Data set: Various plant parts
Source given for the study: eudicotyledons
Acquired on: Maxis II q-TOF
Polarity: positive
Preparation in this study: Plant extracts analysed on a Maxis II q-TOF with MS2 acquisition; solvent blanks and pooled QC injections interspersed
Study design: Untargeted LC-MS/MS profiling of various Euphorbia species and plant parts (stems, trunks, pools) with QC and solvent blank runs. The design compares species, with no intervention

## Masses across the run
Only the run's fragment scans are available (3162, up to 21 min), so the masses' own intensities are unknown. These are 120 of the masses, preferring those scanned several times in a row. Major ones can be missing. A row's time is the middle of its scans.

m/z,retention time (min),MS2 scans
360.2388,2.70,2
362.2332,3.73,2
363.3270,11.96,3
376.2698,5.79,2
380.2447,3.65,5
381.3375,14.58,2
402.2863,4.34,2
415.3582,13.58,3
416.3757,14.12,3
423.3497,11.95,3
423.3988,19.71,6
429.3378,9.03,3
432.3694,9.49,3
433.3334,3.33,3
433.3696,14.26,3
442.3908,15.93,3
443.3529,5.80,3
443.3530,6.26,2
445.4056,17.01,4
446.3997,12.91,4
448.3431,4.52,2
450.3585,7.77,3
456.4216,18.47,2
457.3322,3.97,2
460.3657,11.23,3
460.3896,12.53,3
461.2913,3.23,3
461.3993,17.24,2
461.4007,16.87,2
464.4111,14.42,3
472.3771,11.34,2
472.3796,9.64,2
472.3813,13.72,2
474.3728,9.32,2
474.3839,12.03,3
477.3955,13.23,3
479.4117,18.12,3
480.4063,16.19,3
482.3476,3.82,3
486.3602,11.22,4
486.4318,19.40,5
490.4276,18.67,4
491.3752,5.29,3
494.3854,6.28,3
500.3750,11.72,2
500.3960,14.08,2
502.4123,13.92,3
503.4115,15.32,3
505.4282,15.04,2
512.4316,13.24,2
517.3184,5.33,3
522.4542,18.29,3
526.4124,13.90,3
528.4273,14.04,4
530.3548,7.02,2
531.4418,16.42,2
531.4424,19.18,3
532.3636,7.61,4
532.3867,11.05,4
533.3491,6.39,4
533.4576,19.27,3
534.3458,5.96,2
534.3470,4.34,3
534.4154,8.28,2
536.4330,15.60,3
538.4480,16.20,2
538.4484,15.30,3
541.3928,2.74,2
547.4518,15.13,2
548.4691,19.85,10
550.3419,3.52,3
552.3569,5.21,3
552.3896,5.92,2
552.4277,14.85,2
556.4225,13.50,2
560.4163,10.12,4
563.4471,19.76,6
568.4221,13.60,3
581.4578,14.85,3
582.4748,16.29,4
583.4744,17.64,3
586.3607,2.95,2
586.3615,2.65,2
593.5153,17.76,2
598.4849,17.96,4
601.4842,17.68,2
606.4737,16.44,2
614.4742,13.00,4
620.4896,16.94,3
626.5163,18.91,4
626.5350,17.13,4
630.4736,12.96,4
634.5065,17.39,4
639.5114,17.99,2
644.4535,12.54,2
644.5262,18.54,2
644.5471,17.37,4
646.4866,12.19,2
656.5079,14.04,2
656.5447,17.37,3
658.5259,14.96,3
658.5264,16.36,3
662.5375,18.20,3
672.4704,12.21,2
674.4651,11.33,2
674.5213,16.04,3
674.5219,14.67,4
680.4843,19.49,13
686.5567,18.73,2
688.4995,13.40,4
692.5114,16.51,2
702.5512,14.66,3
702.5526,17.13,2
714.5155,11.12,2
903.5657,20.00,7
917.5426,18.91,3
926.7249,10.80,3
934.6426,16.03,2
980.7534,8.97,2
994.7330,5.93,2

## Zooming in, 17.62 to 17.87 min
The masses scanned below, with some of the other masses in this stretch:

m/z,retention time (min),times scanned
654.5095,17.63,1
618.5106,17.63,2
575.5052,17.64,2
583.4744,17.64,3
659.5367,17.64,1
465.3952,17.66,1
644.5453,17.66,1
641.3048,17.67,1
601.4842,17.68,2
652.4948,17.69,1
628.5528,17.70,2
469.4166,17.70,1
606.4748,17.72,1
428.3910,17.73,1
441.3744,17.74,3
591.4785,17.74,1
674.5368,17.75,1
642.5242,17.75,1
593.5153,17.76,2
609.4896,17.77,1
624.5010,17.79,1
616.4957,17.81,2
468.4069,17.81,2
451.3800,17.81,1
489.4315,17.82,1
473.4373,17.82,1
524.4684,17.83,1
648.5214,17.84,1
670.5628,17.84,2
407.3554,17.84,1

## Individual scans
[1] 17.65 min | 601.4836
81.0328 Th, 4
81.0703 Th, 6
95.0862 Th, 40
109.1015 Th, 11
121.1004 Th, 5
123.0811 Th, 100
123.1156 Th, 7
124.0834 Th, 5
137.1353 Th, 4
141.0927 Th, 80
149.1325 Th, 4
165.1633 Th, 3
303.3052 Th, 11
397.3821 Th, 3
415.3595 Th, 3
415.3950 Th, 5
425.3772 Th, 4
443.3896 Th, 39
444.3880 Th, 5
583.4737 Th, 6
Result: The ion is C38H65O5+. Another ion of the same compound would help confirm this.
Fragment ions: 81.0328 C5H5O+ | 81.0703 C6H9+ | 95.0862 C7H11+ | 109.1015 C8H13+ | 123.0811 C8H11O+ | 141.0927 C8H13O2+ | 303.3052 C22H39+ | 415.3950 C29H51O+ | 443.3896 C30H51O2+ | 583.4737 C38H63O4+ (loss of H2O)

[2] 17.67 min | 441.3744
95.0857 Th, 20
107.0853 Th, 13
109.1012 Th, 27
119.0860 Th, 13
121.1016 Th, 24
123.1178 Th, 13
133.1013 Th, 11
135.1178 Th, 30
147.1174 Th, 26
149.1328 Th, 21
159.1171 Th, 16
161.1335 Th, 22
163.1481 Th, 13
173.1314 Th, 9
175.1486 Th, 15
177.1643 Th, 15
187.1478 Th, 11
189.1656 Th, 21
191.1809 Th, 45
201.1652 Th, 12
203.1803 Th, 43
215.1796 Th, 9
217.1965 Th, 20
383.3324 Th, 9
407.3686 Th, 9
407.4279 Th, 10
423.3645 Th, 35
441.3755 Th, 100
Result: The ion is C30H49O2+.
Fragment ions: 95.0857 C7H11+ | 107.0853 C8H11+ | 109.1012 C8H13+ | 119.0860 C9H11+ | 177.1643 C13H21+ | 187.1478 C14H19+ | 189.1656 C14H21+ | 191.1809 C14H23+ | 201.1652 C15H21+ | 203.1803 C15H23+ | 215.1796 C16H23+ | 217.1965 C16H25+ | 383.3324 C27H43O+ (loss of C3H6O) | 423.3645 C30H47O+ (loss of H2O) | 441.3755 precursor

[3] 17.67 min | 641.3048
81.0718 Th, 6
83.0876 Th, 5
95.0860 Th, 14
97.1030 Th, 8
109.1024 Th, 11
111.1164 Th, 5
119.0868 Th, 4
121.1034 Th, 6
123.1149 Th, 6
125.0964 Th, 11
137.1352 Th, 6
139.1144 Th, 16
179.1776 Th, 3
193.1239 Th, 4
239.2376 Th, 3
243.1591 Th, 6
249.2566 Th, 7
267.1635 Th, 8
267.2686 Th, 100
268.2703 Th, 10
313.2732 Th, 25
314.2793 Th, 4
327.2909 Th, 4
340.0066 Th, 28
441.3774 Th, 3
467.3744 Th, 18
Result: Small ions: 109.1024 C8H13+, 95.0860 C7H11+.

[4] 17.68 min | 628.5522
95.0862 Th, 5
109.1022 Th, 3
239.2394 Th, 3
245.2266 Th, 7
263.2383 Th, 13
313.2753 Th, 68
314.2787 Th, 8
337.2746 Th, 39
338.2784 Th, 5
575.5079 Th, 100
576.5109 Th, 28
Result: Best ion formula, uncertain: C37H74NO6+.
Fragment ions: 95.0862 C7H11+ | 245.2266 C18H29+ | 263.2383 C18H31O+ | 313.2753 C19H37O3+ | 337.2746 C21H37O3+ | 575.5079 C37H67O4+ (loss of 2 H2O + NH3)

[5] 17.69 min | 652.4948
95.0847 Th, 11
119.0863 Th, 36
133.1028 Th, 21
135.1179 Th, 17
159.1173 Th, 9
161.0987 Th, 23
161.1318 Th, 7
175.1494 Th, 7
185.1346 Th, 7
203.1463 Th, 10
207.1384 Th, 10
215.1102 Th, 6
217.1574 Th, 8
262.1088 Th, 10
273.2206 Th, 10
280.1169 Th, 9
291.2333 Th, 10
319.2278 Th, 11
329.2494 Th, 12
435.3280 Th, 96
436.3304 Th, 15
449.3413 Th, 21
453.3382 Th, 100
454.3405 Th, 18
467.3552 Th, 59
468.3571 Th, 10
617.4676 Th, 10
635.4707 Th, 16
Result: Best ion formula, uncertain: C41H66NO5+.
Fragment ions: 119.0863 C9H11+ | 207.1384 C13H19O2+ | 262.1088 C14H16NO4+ | 273.2206 C19H29O+ | 291.2333 C19H31O2+ | 319.2278 C20H31O3+ | 329.2494 C22H33O2+ | 435.3280 C30H43O2+ | 449.3413 C31H45O2+ | 453.3382 C30H45O3+ | 467.3552 C31H47O3+ | 635.4707 C41H63O5+ (loss of NH3)

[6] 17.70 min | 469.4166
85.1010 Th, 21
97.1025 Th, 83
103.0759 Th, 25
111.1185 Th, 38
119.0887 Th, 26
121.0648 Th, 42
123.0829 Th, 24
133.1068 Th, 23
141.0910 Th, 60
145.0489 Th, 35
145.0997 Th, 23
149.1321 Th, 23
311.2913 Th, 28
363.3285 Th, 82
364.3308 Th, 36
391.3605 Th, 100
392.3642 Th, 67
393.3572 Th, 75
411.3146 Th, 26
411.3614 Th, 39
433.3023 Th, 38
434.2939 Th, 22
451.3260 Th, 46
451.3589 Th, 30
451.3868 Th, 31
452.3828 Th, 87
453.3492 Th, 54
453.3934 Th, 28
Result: Best ion formula, uncertain: C31H53N2O+. Another ion of the same compound would help confirm this. Much of the strong signal is not assigned to this ion.

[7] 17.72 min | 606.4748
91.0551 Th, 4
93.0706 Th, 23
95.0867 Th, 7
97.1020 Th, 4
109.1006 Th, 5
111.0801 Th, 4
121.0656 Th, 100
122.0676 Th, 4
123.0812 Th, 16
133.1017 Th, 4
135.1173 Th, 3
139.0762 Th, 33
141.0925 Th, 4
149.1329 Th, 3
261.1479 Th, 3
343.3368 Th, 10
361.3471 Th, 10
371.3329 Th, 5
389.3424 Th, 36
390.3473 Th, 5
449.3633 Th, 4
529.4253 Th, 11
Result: Formula candidates: C36H64NO6+ 0.69. Top candidate: [M+NH4]+ of C36H60O6. Assuming C36H64NO6+: assigned product ions: 529.4253 C34H57O4+, 389.3424 C26H45O2+, 371.3329 C26H43O+, 361.3471 C25H45O+, 343.3368 C25H43+, 139.0762 C8H11O2+, 123.0812 C8H11O+, 121.0656 C8H9O+, 109.1006 C8H13+, 95.0867 C7H11+, 93.0706 C7H9+.

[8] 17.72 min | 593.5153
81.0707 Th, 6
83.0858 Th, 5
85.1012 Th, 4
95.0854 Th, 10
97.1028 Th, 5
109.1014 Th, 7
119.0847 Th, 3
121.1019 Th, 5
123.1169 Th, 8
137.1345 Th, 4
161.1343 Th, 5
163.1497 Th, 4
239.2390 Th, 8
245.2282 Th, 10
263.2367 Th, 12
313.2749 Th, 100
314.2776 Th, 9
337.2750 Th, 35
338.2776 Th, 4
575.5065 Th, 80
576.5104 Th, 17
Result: Ion C37H69O5+, likely [M+H]+ of C37H68O5; structure open. Likely class: Glycerolipids.
Fragment ions: 81.0707 C6H9+ | 83.0858 C6H11+ | 85.1012 C6H13+ | 95.0854 C7H11+ | 109.1014 C8H13+ | 239.2390 C16H31O+ | 245.2282 C18H29+ | 263.2367 C18H31O+ | 313.2749 C19H37O3+ | 337.2750 C21H37O3+ | 575.5065 C37H67O4+ (loss of H2O)

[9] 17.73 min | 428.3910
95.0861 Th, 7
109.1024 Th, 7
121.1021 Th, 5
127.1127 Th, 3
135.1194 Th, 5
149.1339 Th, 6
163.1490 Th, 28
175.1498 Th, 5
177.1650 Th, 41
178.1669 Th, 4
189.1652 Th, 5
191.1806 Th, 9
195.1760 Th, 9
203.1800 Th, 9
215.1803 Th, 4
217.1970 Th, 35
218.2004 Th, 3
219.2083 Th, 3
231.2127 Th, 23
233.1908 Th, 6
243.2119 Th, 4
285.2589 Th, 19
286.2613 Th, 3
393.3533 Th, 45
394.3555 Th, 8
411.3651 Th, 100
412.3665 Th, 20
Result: The ion is C29H50NO+.
Fragment ions: 95.0861 C7H11+ | 109.1024 C8H13+ | 177.1650 C13H21+ | 189.1652 C14H21+ | 191.1806 C14H23+ | 195.1760 C13H23O+ | 203.1800 C15H23+ | 217.1970 C16H25+ | 231.2127 C17H27+ | 233.1908 C16H25O+ | 285.2589 C21H33+ | 393.3533 C29H45+ (loss of H2O + NH3) | 411.3651 C29H47O+ (loss of NH3)

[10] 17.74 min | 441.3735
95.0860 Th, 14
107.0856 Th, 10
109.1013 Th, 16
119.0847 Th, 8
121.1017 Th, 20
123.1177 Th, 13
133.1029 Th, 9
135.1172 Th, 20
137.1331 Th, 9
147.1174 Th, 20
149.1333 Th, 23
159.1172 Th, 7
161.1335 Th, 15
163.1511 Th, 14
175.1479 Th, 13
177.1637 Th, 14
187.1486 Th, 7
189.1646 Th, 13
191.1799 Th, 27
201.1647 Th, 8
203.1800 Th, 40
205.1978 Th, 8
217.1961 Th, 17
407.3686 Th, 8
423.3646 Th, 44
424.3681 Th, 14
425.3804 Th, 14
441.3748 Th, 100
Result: The ion is C30H49O2+.
Fragment ions: 95.0860 C7H11+ | 107.0856 C8H11+ | 109.1013 C8H13+ | 137.1331 C10H17+ | 177.1637 C13H21+ | 187.1486 C14H19+ | 189.1646 C14H21+ | 191.1799 C14H23+ | 201.1647 C15H21+ | 203.1800 C15H23+ | 217.1961 C16H25+ | 423.3646 C30H47O+ (loss of H2O) | 441.3748 precursor

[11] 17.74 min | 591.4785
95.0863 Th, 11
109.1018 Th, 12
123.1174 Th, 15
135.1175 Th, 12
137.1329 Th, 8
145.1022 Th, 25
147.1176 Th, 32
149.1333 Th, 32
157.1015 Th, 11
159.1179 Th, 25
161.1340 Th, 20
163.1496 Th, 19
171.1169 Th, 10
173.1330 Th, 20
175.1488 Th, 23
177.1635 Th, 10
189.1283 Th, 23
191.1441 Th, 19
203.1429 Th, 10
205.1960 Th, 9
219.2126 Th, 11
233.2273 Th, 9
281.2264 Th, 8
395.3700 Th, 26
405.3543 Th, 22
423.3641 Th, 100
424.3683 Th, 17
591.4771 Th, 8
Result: Best ion formula, uncertain: C40H63O3+.
Fragment ions: 95.0863 C7H11+ | 109.1018 C8H13+ | 137.1329 C10H17+ | 145.1022 C11H13+ | 157.1015 C12H13+ | 171.1169 C13H15+ | 173.1330 C13H17+ | 177.1635 C13H21+ | 189.1283 C13H17O+ | 191.1441 C13H19O+ | 203.1429 C14H19O+ | 205.1960 C15H25+ | 219.2126 C16H27+ | 233.2273 C17H29+ | 281.2264 C21H29+ | 395.3700 C29H47+ | 405.3543 C30H45+ | 423.3641 C30H47O+ | 591.4771 precursor

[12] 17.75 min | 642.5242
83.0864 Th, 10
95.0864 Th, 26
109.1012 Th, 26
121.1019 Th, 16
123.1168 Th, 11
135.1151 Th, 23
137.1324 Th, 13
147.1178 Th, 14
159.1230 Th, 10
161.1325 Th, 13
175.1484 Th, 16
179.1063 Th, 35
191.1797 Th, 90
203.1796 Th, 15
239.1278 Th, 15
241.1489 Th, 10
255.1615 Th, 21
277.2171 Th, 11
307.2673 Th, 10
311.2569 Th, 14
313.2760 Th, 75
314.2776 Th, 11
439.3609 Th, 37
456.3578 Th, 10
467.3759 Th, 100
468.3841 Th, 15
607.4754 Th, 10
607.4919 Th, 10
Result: Small ions: 137.1324 C10H17+, 109.1012 C8H13+, 95.0864 C7H11+, 83.0864 C6H11+.

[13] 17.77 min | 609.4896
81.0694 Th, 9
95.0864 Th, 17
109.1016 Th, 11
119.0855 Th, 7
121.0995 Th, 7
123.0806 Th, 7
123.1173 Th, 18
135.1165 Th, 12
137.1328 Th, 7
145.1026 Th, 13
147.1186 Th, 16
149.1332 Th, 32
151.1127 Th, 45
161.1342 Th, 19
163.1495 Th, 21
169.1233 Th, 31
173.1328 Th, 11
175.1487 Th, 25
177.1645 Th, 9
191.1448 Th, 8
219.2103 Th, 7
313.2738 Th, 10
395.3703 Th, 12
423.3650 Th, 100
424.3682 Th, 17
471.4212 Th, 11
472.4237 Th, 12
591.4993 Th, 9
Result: Best ion formula, uncertain: C40H65O4+. Likely class: Prenol lipids.
Fragment ions: 81.0694 C6H9+ | 95.0864 C7H11+ | 109.1016 C8H13+ | 119.0855 C9H11+ | 123.0806 C8H11O+ | 137.1328 C10H17+ | 145.1026 C11H13+ | 151.1127 C10H15O+ | 169.1233 C10H17O2+ | 173.1328 C13H17+ | 177.1645 C13H21+ | 191.1448 C13H19O+ | 219.2103 C16H27+ | 313.2738 C19H37O3+ | 395.3703 C29H47+ | 423.3650 C30H47O+ | 471.4212 C32H55O2+

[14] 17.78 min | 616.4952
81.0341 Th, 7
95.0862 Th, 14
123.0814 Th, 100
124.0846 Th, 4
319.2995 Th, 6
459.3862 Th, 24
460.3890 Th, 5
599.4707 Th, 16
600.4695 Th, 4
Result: Ion C38H66NO5+, likely [M+NH4]+ of C38H62O5; structure open.
Fragment ions: 81.0341 C5H5O+ | 95.0862 C7H11+ | 123.0814 C8H11O+ | 319.2995 C22H39O+ | 459.3862 C30H51O3+ | 599.4707 C38H63O5+ (loss of NH3)

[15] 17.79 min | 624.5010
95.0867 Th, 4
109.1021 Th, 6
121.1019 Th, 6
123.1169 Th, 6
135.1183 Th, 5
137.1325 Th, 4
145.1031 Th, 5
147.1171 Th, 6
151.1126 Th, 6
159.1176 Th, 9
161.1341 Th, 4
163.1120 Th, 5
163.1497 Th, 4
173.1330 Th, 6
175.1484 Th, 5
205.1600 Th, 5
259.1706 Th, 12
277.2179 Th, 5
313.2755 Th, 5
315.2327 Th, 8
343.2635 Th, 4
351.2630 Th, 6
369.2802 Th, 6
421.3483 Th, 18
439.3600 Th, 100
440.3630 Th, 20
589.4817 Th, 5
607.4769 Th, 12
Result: Ion C40H66NO4+, likely [M+NH4]+ of C40H62O4; structure open.
Fragment ions: 109.1021 C8H13+ | 151.1126 C10H15O+ | 163.1120 C11H15O+ | 173.1330 C13H17+ | 205.1600 C14H21O+ | 259.1706 C17H23O2+ | 277.2179 C18H29O2+ | 313.2755 C19H37O3+ | 315.2327 C21H31O2+ | 369.2802 C25H37O2+ | 421.3483 C30H45O+ | 439.3600 C30H47O2+ | 607.4769 C40H63O4+ (loss of NH3)

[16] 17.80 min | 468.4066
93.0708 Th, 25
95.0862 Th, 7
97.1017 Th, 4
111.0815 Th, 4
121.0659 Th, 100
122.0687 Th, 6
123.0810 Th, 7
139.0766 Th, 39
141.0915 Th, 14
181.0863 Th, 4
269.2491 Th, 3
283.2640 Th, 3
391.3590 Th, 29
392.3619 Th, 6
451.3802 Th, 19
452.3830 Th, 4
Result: The ion is C28H54NO4+.
Fragment ions: 93.0708 C7H9+ | 95.0862 C7H11+ | 111.0815 C7H11O+ | 121.0659 C8H9O+ | 123.0810 C8H11O+ | 139.0766 C8H11O2+ | 141.0915 C8H13O2+ | 391.3590 C26H47O2+ (loss of C2H7NO2) | 451.3802 C28H51O4+ (loss of NH3)

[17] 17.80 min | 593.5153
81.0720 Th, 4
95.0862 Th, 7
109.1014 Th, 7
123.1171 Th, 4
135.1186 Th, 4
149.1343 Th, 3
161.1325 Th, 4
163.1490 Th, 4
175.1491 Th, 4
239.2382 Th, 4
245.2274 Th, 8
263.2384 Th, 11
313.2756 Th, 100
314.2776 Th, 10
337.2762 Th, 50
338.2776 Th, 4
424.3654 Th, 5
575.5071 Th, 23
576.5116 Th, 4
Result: Ion C37H69O5+, likely [M+H]+ of C37H68O5; structure open. Likely class: Glycerolipids.
Fragment ions: 95.0862 C7H11+ | 109.1014 C8H13+ | 245.2274 C18H29+ | 263.2384 C18H31O+ | 313.2756 C19H37O3+ | 337.2762 C21H37O3+ | 575.5071 C37H67O4+ (loss of H2O)

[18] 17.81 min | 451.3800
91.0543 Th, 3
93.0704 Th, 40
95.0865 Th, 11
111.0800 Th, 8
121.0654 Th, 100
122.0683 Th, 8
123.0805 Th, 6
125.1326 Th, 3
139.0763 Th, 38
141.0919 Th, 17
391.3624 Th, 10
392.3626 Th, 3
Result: Best ion formula, uncertain: C28H51O4+.
Fragment ions: 93.0704 C7H9+ | 95.0865 C7H11+ | 111.0800 C7H11O+ | 121.0654 C8H9O+ | 123.0805 C8H11O+ | 139.0763 C8H11O2+ | 141.0919 C8H13O2+

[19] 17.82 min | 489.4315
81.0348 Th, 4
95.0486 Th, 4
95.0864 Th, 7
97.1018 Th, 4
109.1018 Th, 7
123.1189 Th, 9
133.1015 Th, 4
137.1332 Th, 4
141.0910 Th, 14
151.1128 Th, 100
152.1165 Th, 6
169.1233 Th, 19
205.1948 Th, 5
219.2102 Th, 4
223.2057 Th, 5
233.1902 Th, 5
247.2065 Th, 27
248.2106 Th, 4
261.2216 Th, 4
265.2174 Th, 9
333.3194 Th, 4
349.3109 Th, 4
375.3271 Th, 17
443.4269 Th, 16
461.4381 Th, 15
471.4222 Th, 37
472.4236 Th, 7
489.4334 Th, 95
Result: The ion is C32H57O3+.
Fragment ions: 95.0864 C7H11+ | 109.1018 C8H13+ | 137.1332 C10H17+ | 141.0910 C8H13O2+ | 151.1128 C10H15O+ | 169.1233 C10H17O2+ | 205.1948 C15H25+ | 223.2057 C15H27O+ | 233.1902 C16H25O+ | 247.2065 C17H27O+ | 261.2216 C18H29O+ | 265.2174 C17H29O2+ | 349.3109 C23H41O2+ | 375.3271 C25H43O2+ | 443.4269 C31H55O+ (loss of CH2O2) | 461.4381 C31H57O2+ (loss of CO) | 471.4222 C32H55O2+ (loss of H2O) | 489.4334 precursor

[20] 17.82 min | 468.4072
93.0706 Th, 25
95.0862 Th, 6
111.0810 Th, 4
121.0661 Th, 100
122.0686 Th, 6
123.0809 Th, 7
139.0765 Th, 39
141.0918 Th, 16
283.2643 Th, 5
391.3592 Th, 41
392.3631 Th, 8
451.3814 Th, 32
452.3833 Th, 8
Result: Ion C28H54NO4+, likely [M+NH4]+ of C28H50O4; structure open.
Fragment ions: 93.0706 C7H9+ | 95.0862 C7H11+ | 121.0661 C8H9O+ | 123.0809 C8H11O+ | 139.0765 C8H11O2+ | 141.0918 C8H13O2+ | 283.2643 C18H35O2+ | 391.3592 C26H47O2+ (loss of C2H7NO2) | 451.3814 C28H51O4+ (loss of NH3)

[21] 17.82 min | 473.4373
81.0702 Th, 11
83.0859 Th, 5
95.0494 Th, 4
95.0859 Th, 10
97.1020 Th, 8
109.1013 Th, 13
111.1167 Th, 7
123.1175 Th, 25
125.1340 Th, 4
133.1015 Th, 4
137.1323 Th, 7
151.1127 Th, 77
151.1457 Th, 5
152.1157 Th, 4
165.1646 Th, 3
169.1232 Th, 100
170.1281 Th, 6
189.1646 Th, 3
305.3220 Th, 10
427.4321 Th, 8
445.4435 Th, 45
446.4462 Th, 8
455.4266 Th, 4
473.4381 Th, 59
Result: Best ion formula, uncertain: C32H57O2+.
Fragment ions: 81.0702 C6H9+ | 83.0859 C6H11+ | 95.0494 C6H7O+ | 95.0859 C7H11+ | 97.1020 C7H13+ | 109.1013 C8H13+ | 111.1167 C8H15+ | 125.1340 C9H17+ | 137.1323 C10H17+ | 151.1127 C10H15O+ | 169.1232 C10H17O2+ | 305.3220 C22H41+ | 427.4321 C31H55+ (loss of CH2O2) | 445.4435 C31H57O+ (loss of CO) | 473.4381 precursor

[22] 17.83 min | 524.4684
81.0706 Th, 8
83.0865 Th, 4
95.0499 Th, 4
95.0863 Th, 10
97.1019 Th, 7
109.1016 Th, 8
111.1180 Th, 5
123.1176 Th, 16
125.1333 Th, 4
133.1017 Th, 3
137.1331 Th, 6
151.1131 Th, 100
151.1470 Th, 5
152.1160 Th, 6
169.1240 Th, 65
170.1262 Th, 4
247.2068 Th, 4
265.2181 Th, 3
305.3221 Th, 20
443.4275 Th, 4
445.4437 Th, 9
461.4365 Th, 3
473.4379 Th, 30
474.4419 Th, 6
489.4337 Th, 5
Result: Ion C32H62NO4+, likely [M+NH4]+ of C32H58O4; structure open.
Fragment ions: 81.0706 C6H9+ | 83.0865 C6H11+ | 95.0499 C6H7O+ | 95.0863 C7H11+ | 97.1019 C7H13+ | 109.1016 C8H13+ | 111.1180 C8H15+ | 137.1331 C10H17+ | 151.1131 C10H15O+ | 169.1240 C10H17O2+ | 247.2068 C17H27O+ | 305.3221 C22H41+ | 445.4437 C31H57O+ (loss of CH5NO3) | 489.4337 C32H57O3+ (loss of H2O + NH3)

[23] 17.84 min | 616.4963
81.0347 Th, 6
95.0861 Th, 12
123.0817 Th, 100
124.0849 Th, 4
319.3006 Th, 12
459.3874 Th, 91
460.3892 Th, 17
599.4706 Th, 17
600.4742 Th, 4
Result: Ion C38H66NO5+, likely [M+NH4]+ of C38H62O5; structure open.
Fragment ions: 81.0347 C5H5O+ | 95.0861 C7H11+ | 123.0817 C8H11O+ | 319.3006 C22H39O+ | 459.3874 C30H51O3+ | 599.4706 C38H63O5+ (loss of NH3)

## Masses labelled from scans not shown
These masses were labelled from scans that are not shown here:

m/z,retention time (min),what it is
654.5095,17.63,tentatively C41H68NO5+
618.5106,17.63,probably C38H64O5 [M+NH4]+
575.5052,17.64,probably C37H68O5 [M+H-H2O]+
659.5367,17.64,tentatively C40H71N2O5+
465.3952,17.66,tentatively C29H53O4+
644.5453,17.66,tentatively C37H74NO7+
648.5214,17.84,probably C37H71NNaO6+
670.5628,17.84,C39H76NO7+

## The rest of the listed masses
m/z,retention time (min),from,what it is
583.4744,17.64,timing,probably [M+H-H2O]+ of the molecule that gives 618.5106 (C38H64O5)
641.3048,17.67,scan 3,no label
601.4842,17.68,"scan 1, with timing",probably [M+H]+ of the molecule that gives 618.5106 (C38H64O5)
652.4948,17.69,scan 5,tentatively C41H66NO5+
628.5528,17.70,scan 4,tentatively C37H74NO6+
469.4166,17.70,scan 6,tentatively C31H53N2O+ (the spectrum may be mixed)
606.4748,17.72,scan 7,no label
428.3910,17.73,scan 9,C29H50NO+
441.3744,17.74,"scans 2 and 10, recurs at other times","C30H49O2+ (perhaps background, or a peak's tail)"
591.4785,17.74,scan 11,tentatively C40H63O3+
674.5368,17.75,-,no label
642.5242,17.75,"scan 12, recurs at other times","no label (perhaps background, or a peak's tail)"
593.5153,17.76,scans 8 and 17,probably C37H68O5 [M+H]+
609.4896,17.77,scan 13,tentatively C40H65O4+
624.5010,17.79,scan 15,probably C40H62O4 [M+NH4]+
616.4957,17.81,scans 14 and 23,probably C38H62O5 [M+NH4]+
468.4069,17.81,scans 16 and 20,probably C28H50O4 [M+NH4]+
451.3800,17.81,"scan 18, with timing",probably [M+H]+ of the molecule that gives 468.4069 (C28H50O4)
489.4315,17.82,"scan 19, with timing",probably [M+H-H2O]+ of the molecule that gives 524.4684 (C32H58O4)
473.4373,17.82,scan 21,tentatively C32H57O2+
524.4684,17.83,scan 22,probably C32H58O4 [M+NH4]+
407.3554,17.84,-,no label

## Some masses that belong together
- At 17.63 min, 3 masses probably come from one molecule, C38H64O5: 618.5106 [M+NH4]+, 601.4842 [M+H]+ and 583.4744 [M+H-H2O]+.
- At 17.81 min, 2 masses probably come from one molecule, C28H50O4: 468.4069 [M+NH4]+ and 451.3800 [M+H]+.
- At 17.83 min, 2 masses probably come from one molecule, C32H58O4: 524.4684 [M+NH4]+ and 489.4315 [M+H-H2O]+.